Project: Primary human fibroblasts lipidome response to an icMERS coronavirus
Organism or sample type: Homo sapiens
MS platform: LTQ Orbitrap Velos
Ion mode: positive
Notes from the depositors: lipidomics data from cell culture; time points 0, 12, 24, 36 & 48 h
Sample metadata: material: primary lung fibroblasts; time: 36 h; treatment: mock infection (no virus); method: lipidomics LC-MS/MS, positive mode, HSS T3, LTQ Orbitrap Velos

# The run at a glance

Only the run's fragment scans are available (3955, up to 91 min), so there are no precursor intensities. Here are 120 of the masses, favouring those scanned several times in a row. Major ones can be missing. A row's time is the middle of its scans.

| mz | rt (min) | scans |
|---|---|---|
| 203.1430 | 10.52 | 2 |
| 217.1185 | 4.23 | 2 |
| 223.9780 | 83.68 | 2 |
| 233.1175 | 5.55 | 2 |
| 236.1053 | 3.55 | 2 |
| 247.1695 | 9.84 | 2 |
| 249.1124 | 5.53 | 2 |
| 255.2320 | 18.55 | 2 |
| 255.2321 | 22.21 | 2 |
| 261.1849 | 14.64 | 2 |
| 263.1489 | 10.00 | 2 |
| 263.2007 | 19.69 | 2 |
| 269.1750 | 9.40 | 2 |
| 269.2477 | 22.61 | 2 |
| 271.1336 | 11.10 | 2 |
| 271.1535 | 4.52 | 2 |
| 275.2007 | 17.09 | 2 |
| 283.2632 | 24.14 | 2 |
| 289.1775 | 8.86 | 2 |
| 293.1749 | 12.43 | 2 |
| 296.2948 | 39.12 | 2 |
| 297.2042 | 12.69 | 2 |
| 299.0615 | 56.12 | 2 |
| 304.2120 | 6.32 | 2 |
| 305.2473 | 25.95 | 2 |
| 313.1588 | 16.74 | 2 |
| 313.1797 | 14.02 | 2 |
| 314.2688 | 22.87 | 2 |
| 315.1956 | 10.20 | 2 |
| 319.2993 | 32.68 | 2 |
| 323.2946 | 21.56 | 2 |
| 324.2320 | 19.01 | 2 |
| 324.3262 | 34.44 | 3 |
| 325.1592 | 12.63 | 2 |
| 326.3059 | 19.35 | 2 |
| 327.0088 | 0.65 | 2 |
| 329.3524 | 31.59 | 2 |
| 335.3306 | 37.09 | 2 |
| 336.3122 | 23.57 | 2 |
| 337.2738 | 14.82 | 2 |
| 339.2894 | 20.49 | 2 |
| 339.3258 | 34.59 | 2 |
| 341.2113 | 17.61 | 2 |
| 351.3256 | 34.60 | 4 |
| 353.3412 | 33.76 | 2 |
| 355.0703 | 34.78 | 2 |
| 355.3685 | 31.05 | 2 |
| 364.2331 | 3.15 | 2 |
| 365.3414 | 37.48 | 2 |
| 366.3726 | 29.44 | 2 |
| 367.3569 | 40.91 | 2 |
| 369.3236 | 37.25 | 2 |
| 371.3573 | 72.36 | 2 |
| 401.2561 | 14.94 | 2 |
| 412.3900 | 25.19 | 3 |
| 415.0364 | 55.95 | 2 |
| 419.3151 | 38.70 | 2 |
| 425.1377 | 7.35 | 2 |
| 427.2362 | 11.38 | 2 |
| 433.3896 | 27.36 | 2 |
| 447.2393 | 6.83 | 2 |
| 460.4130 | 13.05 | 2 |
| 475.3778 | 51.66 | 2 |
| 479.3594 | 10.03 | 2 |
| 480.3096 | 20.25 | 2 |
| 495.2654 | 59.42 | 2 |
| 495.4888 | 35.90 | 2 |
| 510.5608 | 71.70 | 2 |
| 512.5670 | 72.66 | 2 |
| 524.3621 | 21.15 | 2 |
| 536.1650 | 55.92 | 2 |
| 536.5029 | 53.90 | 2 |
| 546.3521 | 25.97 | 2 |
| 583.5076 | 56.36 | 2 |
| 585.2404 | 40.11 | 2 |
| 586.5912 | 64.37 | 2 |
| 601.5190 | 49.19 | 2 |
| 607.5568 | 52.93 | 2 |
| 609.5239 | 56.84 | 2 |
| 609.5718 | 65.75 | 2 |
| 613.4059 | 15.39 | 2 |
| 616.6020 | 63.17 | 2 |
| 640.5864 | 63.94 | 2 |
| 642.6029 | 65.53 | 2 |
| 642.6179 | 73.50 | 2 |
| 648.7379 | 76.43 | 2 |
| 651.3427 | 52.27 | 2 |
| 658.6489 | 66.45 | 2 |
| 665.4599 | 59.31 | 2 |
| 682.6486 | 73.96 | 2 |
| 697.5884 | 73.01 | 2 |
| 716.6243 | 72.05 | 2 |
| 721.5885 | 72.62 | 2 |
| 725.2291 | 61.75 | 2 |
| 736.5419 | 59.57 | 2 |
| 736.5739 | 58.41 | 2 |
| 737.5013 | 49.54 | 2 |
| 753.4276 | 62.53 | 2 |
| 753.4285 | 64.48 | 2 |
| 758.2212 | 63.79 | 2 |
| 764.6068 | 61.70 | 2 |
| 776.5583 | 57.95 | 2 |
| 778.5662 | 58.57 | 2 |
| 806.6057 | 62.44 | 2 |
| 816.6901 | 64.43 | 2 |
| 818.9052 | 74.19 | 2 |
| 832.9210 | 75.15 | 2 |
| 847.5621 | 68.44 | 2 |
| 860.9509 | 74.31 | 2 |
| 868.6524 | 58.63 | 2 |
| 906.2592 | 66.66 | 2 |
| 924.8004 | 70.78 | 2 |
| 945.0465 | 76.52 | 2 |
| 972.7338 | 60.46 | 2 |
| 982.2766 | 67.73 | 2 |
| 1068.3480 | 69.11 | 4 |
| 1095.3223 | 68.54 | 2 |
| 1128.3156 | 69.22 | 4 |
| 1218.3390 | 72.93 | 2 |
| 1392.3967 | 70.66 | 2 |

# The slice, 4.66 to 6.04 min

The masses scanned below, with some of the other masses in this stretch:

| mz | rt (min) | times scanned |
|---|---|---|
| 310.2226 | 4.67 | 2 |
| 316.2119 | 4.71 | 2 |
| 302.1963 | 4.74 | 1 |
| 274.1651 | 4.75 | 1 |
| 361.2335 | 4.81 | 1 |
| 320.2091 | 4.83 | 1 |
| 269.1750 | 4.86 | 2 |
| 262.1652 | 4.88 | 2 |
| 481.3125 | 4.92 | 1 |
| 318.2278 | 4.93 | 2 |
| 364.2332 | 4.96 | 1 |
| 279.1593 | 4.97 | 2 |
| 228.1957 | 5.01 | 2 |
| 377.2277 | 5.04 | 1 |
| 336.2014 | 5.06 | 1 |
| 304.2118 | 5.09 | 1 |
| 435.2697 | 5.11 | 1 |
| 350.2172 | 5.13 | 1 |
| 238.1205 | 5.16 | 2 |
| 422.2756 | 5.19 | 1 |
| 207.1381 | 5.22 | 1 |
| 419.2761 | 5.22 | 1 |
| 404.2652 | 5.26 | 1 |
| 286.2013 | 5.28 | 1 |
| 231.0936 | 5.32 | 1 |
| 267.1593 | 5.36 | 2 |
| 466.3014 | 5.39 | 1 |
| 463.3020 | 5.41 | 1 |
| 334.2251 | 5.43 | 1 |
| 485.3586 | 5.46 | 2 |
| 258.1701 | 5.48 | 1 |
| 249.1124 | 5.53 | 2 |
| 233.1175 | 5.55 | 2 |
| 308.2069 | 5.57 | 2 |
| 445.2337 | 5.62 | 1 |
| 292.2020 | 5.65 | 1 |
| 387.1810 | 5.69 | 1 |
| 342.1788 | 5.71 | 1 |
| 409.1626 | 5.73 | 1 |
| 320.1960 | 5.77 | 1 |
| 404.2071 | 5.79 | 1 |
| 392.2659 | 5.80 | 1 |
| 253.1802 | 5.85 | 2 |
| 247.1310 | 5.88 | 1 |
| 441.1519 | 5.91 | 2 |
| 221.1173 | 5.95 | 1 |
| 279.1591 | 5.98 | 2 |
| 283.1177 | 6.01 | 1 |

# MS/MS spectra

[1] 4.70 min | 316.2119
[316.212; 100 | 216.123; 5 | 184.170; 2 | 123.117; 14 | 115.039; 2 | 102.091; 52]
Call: C16H30NO5+; most likely C16H29NO5 as [M+H]+. No structure assigned. Estimated probability 0.89.
Chance of each structure for C16H29NO5 [M+H]+: COC(=O)CCC(=O)OCCN1C(C)(C)CC(O)CC1(C)C (11%) | CC1(C)CC(OC(=O)CCCC(=O)O)CC(C)(C)N1CCO (in silico) (3%) | COC(=O)CCC(=O)OC1CC(C)(C)N(CCO)C(C)(C)C1 (in silico) (3%) | something else (83%)
Assigned peaks: 316.212 = C16H30NO5+ (precursor) | 216.123 = C10H18NO4+ (loss of C6H12O) | 184.170 = C11H22NO+ (loss of C5H8O4) | 123.117 = C9H15+ (loss of C7H15NO5) | 115.039 = C5H7O3+ | 102.091 = C5H12NO+

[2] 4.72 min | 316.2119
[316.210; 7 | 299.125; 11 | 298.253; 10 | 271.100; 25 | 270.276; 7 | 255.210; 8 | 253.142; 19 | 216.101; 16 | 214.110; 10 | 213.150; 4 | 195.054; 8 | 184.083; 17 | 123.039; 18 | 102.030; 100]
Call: Composition C16H30NO5+; not identified further. This scan alone may not settle the call.

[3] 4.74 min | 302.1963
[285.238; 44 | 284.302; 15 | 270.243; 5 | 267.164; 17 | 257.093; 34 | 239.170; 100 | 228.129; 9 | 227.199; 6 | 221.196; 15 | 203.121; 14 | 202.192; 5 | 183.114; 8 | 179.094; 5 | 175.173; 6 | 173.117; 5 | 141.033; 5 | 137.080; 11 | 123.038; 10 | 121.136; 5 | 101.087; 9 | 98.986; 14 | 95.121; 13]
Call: Ion formula probably C15H28NO5+. Much of the strong signal is not assigned to this ion.

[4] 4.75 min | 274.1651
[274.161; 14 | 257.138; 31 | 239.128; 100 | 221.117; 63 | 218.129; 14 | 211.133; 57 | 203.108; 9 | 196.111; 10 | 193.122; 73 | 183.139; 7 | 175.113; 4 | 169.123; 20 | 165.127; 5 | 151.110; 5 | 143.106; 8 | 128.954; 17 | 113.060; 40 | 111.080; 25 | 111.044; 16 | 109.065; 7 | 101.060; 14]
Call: Composition C13H24NO5+; not identified further. Estimated probability 1.00.
Assigned peaks: 257.138 = C13H21O5+ (loss of NH3) | 239.128 = C13H19O4+ (loss of H2O + NH3) | 221.117 = C13H17O3+ (loss of 2 H2O + NH3) | 211.133 = C12H19O3+ (loss of CH5NO2) | 193.122 = C12H17O2+ | 183.139 = C11H19O2+ (loss of C2H5NO3) | 175.113 = C12H15O+ | 169.123 = C10H17O2+ (loss of C3H7NO3) | 165.127 = C11H17O+ (loss of C2H7NO4) | 143.106 = C8H15O2+ (loss of C5H9NO3) | 113.060 = C6H9O2+ (loss of C7H15NO3) | 111.080 = C7H11O+ (loss of C6H13NO4) | 111.044 = C6H7O2+ (loss of C7H17NO3) | 109.065 = C7H9O+ (loss of C6H15NO4) | 101.060 = C5H9O2+ (loss of C8H15NO3)

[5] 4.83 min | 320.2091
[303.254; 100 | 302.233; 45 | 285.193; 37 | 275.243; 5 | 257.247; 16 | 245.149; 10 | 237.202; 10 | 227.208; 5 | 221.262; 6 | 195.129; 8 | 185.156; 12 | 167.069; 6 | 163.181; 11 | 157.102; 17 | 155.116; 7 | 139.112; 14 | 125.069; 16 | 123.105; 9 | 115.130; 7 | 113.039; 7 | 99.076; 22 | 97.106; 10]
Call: Fragments with one fitting formula: 157.102 C12H13+, 139.112 C9H15O+.

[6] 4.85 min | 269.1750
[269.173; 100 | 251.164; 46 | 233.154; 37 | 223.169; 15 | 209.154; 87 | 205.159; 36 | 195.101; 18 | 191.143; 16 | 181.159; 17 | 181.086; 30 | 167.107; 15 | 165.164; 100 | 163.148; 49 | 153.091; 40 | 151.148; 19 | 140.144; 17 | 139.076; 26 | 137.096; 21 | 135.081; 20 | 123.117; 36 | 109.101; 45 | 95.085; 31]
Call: Composition C15H25O4+; not identified further. Estimated probability 0.99.
Assigned peaks: 269.173 = C15H25O4+ (precursor) | 251.164 = C15H23O3+ (loss of H2O) | 233.154 = C15H21O2+ (loss of 2 H2O) | 223.169 = C14H23O2+ (loss of CH2O2) | 209.154 = C13H21O2+ (loss of C2H4O2) | 205.159 = C14H21O+ (loss of CH2O2 + H2O) | 195.101 = C11H15O3+ (loss of C4H10O) | 191.143 = C13H19O+ (loss of C2H6O3) | 181.159 = C12H21O+ (loss of C3H4O3) | 181.086 = C10H13O3+ (loss of C5H12O) | 167.107 = C10H15O2+ (loss of C5H10O2) | 165.164 = C12H21+ (loss of C3H4O4) | 163.148 = C12H19+ (loss of C3H6O4) | 153.091 = C9H13O2+ (loss of C6H12O2) | 151.148 = C11H19+ (loss of C4H6O4) | 139.076 = C8H11O2+ (loss of C7H14O2) | 137.096 = C9H13O+ (loss of C6H12O3) | 135.081 = C9H11O+ (loss of C6H14O3) | 123.117 = C9H15+ (loss of C6H10O4) | 109.101 = C8H13+ (loss of C7H12O4) | 95.085 = C7H11+ (loss of C8H14O4)

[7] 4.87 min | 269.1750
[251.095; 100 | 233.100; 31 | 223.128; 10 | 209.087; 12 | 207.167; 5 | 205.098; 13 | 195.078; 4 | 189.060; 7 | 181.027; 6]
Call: Composition C15H25O4+; not identified further. This scan alone may not settle the call. Much of the strong signal is not assigned to this ion.

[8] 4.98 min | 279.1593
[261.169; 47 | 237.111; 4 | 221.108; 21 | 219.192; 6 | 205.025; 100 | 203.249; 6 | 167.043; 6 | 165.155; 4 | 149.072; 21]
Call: Composition C16H23O4+; not identified further. This scan alone may not settle the call. Much of the strong signal is not assigned to this ion.

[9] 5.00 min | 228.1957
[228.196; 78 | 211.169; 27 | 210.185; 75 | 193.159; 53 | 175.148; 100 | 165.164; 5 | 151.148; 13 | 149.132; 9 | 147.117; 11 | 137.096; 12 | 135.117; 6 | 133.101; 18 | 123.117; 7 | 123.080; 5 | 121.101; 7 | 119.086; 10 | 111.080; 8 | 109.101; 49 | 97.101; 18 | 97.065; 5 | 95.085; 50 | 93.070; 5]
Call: Composition C13H26NO2+; not identified further. Estimated probability 1.00.
Assigned peaks: 228.196 = C13H26NO2+ (precursor) | 211.169 = C13H23O2+ (loss of NH3) | 210.185 = C13H24NO+ (loss of H2O) | 193.159 = C13H21O+ (loss of H2O + NH3) | 175.148 = C13H19+ (loss of 2 H2O + NH3) | 165.164 = C12H21+ (loss of CH5NO2) | 151.148 = C11H19+ (loss of C2H7NO2) | 149.132 = C11H17+ | 147.117 = C11H15+ | 135.117 = C10H15+ | 133.101 = C10H13+ | 123.117 = C9H15+ (loss of C4H11NO2) | 123.080 = C8H11O+ | 121.101 = C9H13+ | 119.086 = C9H11+ | 111.080 = C7H11O+ (loss of C6H15NO) | 109.101 = C8H13+ (loss of C5H13NO2) | 97.101 = C7H13+ (loss of C6H13NO2) | 97.065 = C6H9O+ (loss of C7H17NO) | 95.085 = C7H11+ (loss of C6H15NO2) | 93.070 = C7H9+

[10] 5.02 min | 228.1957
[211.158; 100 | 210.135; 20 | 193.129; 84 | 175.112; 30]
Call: Composition C13H26NO2+; not identified further. This scan alone may not settle the call. Much of the strong signal is not assigned to this ion.

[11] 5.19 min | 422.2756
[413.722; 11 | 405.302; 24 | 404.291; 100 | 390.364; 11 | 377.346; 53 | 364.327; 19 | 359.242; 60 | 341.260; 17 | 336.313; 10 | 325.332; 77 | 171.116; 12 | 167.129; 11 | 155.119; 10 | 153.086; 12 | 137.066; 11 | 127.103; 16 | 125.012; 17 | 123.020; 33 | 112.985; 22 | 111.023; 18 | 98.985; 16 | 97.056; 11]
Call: Fragments with one fitting formula: 171.116 C13H15+, 167.129 C8H15N4+.

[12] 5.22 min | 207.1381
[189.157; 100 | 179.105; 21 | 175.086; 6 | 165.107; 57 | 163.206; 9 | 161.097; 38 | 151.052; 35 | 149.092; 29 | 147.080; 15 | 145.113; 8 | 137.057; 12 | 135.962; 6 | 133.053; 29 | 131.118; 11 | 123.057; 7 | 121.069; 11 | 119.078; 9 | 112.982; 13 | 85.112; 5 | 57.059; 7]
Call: Ion formula probably C13H19O2+. Much of the strong signal is not assigned to this ion.

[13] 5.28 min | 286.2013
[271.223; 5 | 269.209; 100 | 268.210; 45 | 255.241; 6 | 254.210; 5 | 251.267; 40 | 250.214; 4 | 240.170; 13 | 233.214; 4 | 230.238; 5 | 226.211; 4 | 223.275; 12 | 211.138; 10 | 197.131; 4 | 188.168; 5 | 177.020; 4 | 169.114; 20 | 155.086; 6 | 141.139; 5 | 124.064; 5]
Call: Ion formula probably C15H28NO4+. This spectrum alone may not be enough to confirm it. Much of the strong signal is not assigned to this ion.

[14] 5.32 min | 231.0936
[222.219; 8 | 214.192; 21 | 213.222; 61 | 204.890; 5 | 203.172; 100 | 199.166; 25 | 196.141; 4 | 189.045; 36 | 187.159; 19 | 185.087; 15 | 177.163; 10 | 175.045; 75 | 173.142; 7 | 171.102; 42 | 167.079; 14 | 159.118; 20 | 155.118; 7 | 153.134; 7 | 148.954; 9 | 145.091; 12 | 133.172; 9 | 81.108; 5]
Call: Neutral losses: CH2O2 to 185.087. Fragments with one fitting formula: 171.102 C9H15O3+.

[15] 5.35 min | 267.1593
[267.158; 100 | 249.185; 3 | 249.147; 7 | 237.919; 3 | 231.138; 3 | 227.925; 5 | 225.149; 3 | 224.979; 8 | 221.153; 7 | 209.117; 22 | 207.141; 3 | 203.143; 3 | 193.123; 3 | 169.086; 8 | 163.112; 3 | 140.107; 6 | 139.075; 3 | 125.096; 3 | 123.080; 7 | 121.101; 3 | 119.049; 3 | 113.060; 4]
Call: C15H23O4+; most likely C15H22O4 as [M+H]+. No structure assigned. Estimated probability 0.82.
Assigned peaks: 267.158 = C15H23O4+ (precursor) | 249.147 = C15H21O3+ (loss of H2O) | 231.138 = C15H19O2+ (loss of 2 H2O) | 225.149 = C13H21O3+ (loss of C2H2O) | 221.153 = C14H21O2+ (loss of CH2O2) | 209.117 = C12H17O3+ (loss of C3H6O) | 203.143 = C14H19O+ (loss of CH2O2 + H2O) | 193.123 = C12H17O2+ (loss of C3H6O2) | 169.086 = C9H13O3+ (loss of C6H10O) | 163.112 = C11H15O+ (loss of C4H8O3) | 139.075 = C8H11O2+ (loss of C7H12O2) | 125.096 = C8H13O+ (loss of C7H10O3) | 123.080 = C8H11O+ (loss of C7H12O3) | 121.101 = C9H13+ (loss of C6H10O4) | 119.049 = C8H7O+ (loss of C7H16O3) | 113.060 = C6H9O2+ (loss of C9H14O2)

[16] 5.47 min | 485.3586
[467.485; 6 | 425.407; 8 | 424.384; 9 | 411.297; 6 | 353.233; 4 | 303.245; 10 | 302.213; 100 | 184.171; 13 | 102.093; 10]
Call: Composition C26H49N2O6+; not identified further. This scan alone may not settle the call. Much of the strong signal is not assigned to this ion.

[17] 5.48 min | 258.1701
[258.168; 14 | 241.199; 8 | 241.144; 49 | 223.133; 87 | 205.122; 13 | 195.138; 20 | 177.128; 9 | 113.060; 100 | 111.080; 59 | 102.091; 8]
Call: Composition C13H24NO4+; not identified further. Estimated probability 1.00.
Assigned peaks: 258.168 = C13H24NO4+ (precursor) | 241.144 = C13H21O4+ (loss of NH3) | 223.133 = C13H19O3+ (loss of H2O + NH3) | 205.122 = C13H17O2+ (loss of 2 H2O + NH3) | 195.138 = C12H19O2+ (loss of CH5NO2) | 177.128 = C12H17O+ | 113.060 = C6H9O2+ (loss of C7H15NO2) | 111.080 = C7H11O+ (loss of C6H13NO3)

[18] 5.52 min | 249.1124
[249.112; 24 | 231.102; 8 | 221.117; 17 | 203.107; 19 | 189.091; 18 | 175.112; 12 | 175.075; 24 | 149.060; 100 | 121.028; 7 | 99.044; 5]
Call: Composition C14H17O4+; not identified further. Estimated probability 1.00.
Assigned peaks: 249.112 = C14H17O4+ (precursor) | 231.102 = C14H15O3+ (loss of H2O) | 221.117 = C13H17O3+ (loss of CO) | 203.107 = C13H15O2+ (loss of CH2O2) | 189.091 = C12H13O2+ (loss of C2H4O2) | 175.112 = C12H15O+ (loss of C2H2O3) | 175.075 = C11H11O2+ (loss of C3H6O2) | 149.060 = C9H9O2+ (loss of C5H8O2) | 121.028 = C7H5O2+ (loss of C7H12O2) | 99.044 = C5H7O2+ (loss of C9H10O2)

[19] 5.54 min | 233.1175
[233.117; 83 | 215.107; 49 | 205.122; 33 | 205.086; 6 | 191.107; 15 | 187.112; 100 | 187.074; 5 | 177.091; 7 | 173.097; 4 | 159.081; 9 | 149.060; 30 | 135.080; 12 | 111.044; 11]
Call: C14H17O3+; most likely C14H16O3 as [M+H]+. No structure assigned. Estimated probability 0.70.
Assigned peaks: 233.117 = C14H17O3+ (precursor) | 215.107 = C14H15O2+ (loss of H2O) | 205.122 = C13H17O2+ (loss of CO) | 205.086 = C12H13O3+ (loss of C2H4) | 191.107 = C12H15O2+ (loss of C2H2O) | 187.112 = C13H15O+ (loss of CH2O2) | 187.074 = C12H11O2+ (loss of C2H6O) | 177.091 = C11H13O2+ (loss of C3H4O) | 173.097 = C12H13O+ (loss of C2H4O2) | 159.081 = C11H11O+ (loss of C3H6O2) | 149.060 = C9H9O2+ (loss of C5H8O) | 135.080 = C9H11O+ (loss of C5H6O2) | 111.044 = C6H7O2+ (loss of C8H10O)

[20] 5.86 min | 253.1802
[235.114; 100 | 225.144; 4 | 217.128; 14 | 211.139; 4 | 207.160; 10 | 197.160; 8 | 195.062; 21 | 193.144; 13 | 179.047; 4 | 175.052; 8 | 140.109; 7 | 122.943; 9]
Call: Ion formula probably C15H25O3+. This scan alone may not settle the call. Much of the strong signal is not assigned to this ion.

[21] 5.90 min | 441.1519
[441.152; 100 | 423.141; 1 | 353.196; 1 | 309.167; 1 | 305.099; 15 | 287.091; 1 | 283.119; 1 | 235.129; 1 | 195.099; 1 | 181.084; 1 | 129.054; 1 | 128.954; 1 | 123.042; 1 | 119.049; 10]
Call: C22H26NaO8+; most likely C22H26O8 as [M+Na]+. No structure assigned. Estimated probability 0.92.
Chance of each structure for C22H26O8 [M+Na]+: Cc1ccc(C(=O)OCC(O)C(O)C(O)C(O)COC(=O)c2ccc(C)cc2)cc1 (in silico) (13%) | O=C(Cc1ccccc1)OCC(O)C(O)C(O)C(O)COC(=O)Cc1ccccc1 (3%) | something else (84%)
Assigned peaks: 441.152 = C22H26NaO8+ (precursor) | 423.141 = C22H24NaO7+ (loss of H2O) | 305.099 = C14H18NaO6+ (loss of C8H8O2) | 287.091 = C16H15O5+ (loss of C6H11NaO3) | 195.099 = C9H16NaO3+ | 181.084 = C8H14NaO3+ | 129.054 = C6H9O3+ | 123.042 = C5H8NaO2+ | 119.049 = C8H7O+

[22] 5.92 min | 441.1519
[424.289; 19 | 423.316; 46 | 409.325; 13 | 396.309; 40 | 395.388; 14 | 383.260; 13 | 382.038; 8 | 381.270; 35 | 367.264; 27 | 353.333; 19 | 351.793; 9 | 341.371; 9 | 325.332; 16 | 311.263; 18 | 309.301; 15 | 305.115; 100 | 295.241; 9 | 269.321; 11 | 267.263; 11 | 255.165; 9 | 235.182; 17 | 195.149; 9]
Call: Composition C22H26NaO8+; not identified further. This scan alone may not settle the call.

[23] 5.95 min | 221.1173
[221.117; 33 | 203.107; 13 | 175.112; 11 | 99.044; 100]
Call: Composition C13H17O3+; not identified further. Estimated probability 1.00.
Assigned peaks: 221.117 = C13H17O3+ (precursor) | 203.107 = C13H15O2+ (loss of H2O) | 175.112 = C12H15O+ (loss of CH2O2) | 99.044 = C5H7O2+ (loss of C8H10O)

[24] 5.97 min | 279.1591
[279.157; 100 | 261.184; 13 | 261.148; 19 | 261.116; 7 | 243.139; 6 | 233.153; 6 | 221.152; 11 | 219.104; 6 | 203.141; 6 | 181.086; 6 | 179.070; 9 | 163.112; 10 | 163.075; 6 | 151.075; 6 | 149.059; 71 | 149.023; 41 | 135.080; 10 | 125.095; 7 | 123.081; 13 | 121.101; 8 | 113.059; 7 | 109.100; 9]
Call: C16H23O4+; most likely C16H22O4 as [M+H]+. No structure assigned. Estimated probability 0.99.
Chance of each structure for C16H22O4 [M+H]+: Dibutyl phthalate, CCCCOC(=O)c1ccccc1C(=O)OCCCC (17%) | something else (83%)
Assigned peaks: 279.157 = C16H23O4+ (precursor) | 261.148 = C16H21O3+ (loss of H2O) | 243.139 = C16H19O2+ (loss of 2 H2O) | 233.153 = C15H21O2+ (loss of CH2O2) | 181.086 = C10H13O3+ (loss of C6H10O) | 179.070 = C10H11O3+ (loss of C6H12O) | 163.112 = C11H15O+ (loss of C5H8O3) | 163.075 = C10H11O2+ (loss of C6H12O2) | 151.075 = C9H11O2+ (loss of C7H12O2) | 149.059 = C9H9O2+ (loss of C7H14O2) | 149.023 = C8H5O3+ (loss of C8H18O) | 135.080 = C9H11O+ (loss of C7H12O3) | 125.095 = C8H13O+ (loss of C8H10O3) | 123.081 = C8H11O+ (loss of C8H12O3) | 121.101 = C9H13+ (loss of C7H10O4) | 113.059 = C6H9O2+ (loss of C10H14O2) | 109.100 = C8H13+ (loss of C8H10O4)

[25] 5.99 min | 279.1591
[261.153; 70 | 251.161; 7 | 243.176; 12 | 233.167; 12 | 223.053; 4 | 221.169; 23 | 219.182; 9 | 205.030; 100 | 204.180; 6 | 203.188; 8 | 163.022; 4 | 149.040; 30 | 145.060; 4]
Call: Ion formula probably C16H23O4+. Much of the strong signal is not assigned to this ion.

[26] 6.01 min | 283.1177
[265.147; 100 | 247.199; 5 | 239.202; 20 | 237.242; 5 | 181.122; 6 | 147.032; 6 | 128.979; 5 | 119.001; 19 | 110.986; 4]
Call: Ion formula probably C14H19O6+. This scan alone may not settle the call. Much of the strong signal is not assigned to this ion.

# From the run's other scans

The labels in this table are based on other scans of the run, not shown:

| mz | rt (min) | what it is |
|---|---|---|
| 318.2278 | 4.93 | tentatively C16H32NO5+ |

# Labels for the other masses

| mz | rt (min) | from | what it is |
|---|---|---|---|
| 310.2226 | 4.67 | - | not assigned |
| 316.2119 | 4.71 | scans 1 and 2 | probably C16H29NO5 [M+H]+ |
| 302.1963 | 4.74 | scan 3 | tentatively C15H28NO5+ (the spectrum may be mixed) |
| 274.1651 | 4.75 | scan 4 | C13H24NO5+ |
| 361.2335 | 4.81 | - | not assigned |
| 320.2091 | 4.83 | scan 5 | not assigned |
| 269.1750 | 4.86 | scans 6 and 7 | C15H25O4+ |
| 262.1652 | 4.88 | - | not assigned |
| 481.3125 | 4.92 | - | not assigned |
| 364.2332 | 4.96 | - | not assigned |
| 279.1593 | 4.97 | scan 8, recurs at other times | probably C16H23O4+ (the spectrum may be mixed) (perhaps background, or a peak's tail) |
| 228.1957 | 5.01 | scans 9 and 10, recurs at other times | C13H26NO2+ (perhaps background, or a peak's tail) |
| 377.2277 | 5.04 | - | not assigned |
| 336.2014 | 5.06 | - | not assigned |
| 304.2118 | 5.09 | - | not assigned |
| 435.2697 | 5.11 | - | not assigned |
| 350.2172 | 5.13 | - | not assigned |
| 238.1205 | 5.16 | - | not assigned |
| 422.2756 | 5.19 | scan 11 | not assigned |
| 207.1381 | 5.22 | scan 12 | tentatively C13H19O2+ (the spectrum may be mixed) |
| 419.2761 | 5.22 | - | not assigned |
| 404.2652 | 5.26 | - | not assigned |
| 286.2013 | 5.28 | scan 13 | tentatively C15H28NO4+ (the spectrum may be mixed) |
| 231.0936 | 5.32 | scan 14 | not assigned |
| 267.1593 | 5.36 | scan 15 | probably C15H22O4 [M+H]+ |
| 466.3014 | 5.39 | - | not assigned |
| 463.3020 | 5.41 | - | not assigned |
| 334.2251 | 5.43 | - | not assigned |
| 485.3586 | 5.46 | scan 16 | probably C26H49N2O6+ (the spectrum may be mixed) |
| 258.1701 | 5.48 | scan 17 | C13H24NO4+ |
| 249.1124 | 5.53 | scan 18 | C14H17O4+ |
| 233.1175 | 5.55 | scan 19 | probably C14H16O3 [M+H]+ |
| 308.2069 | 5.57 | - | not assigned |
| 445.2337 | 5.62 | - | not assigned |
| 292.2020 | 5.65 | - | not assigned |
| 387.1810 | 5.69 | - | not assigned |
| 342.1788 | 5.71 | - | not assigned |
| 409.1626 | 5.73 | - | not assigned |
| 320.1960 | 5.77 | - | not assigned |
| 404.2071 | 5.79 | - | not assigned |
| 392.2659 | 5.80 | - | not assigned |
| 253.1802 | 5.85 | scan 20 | tentatively C15H25O3+ (the spectrum may be mixed) |
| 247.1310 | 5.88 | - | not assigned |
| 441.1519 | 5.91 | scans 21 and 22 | probably C22H26O8 [M+Na]+ |
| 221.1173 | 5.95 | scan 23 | C13H17O3+ |
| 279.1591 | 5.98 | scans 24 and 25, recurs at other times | probably C16H22O4 [M+H]+ (perhaps background, or a peak's tail) |
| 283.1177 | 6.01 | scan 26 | tentatively C14H19O6+ (the spectrum may be mixed) |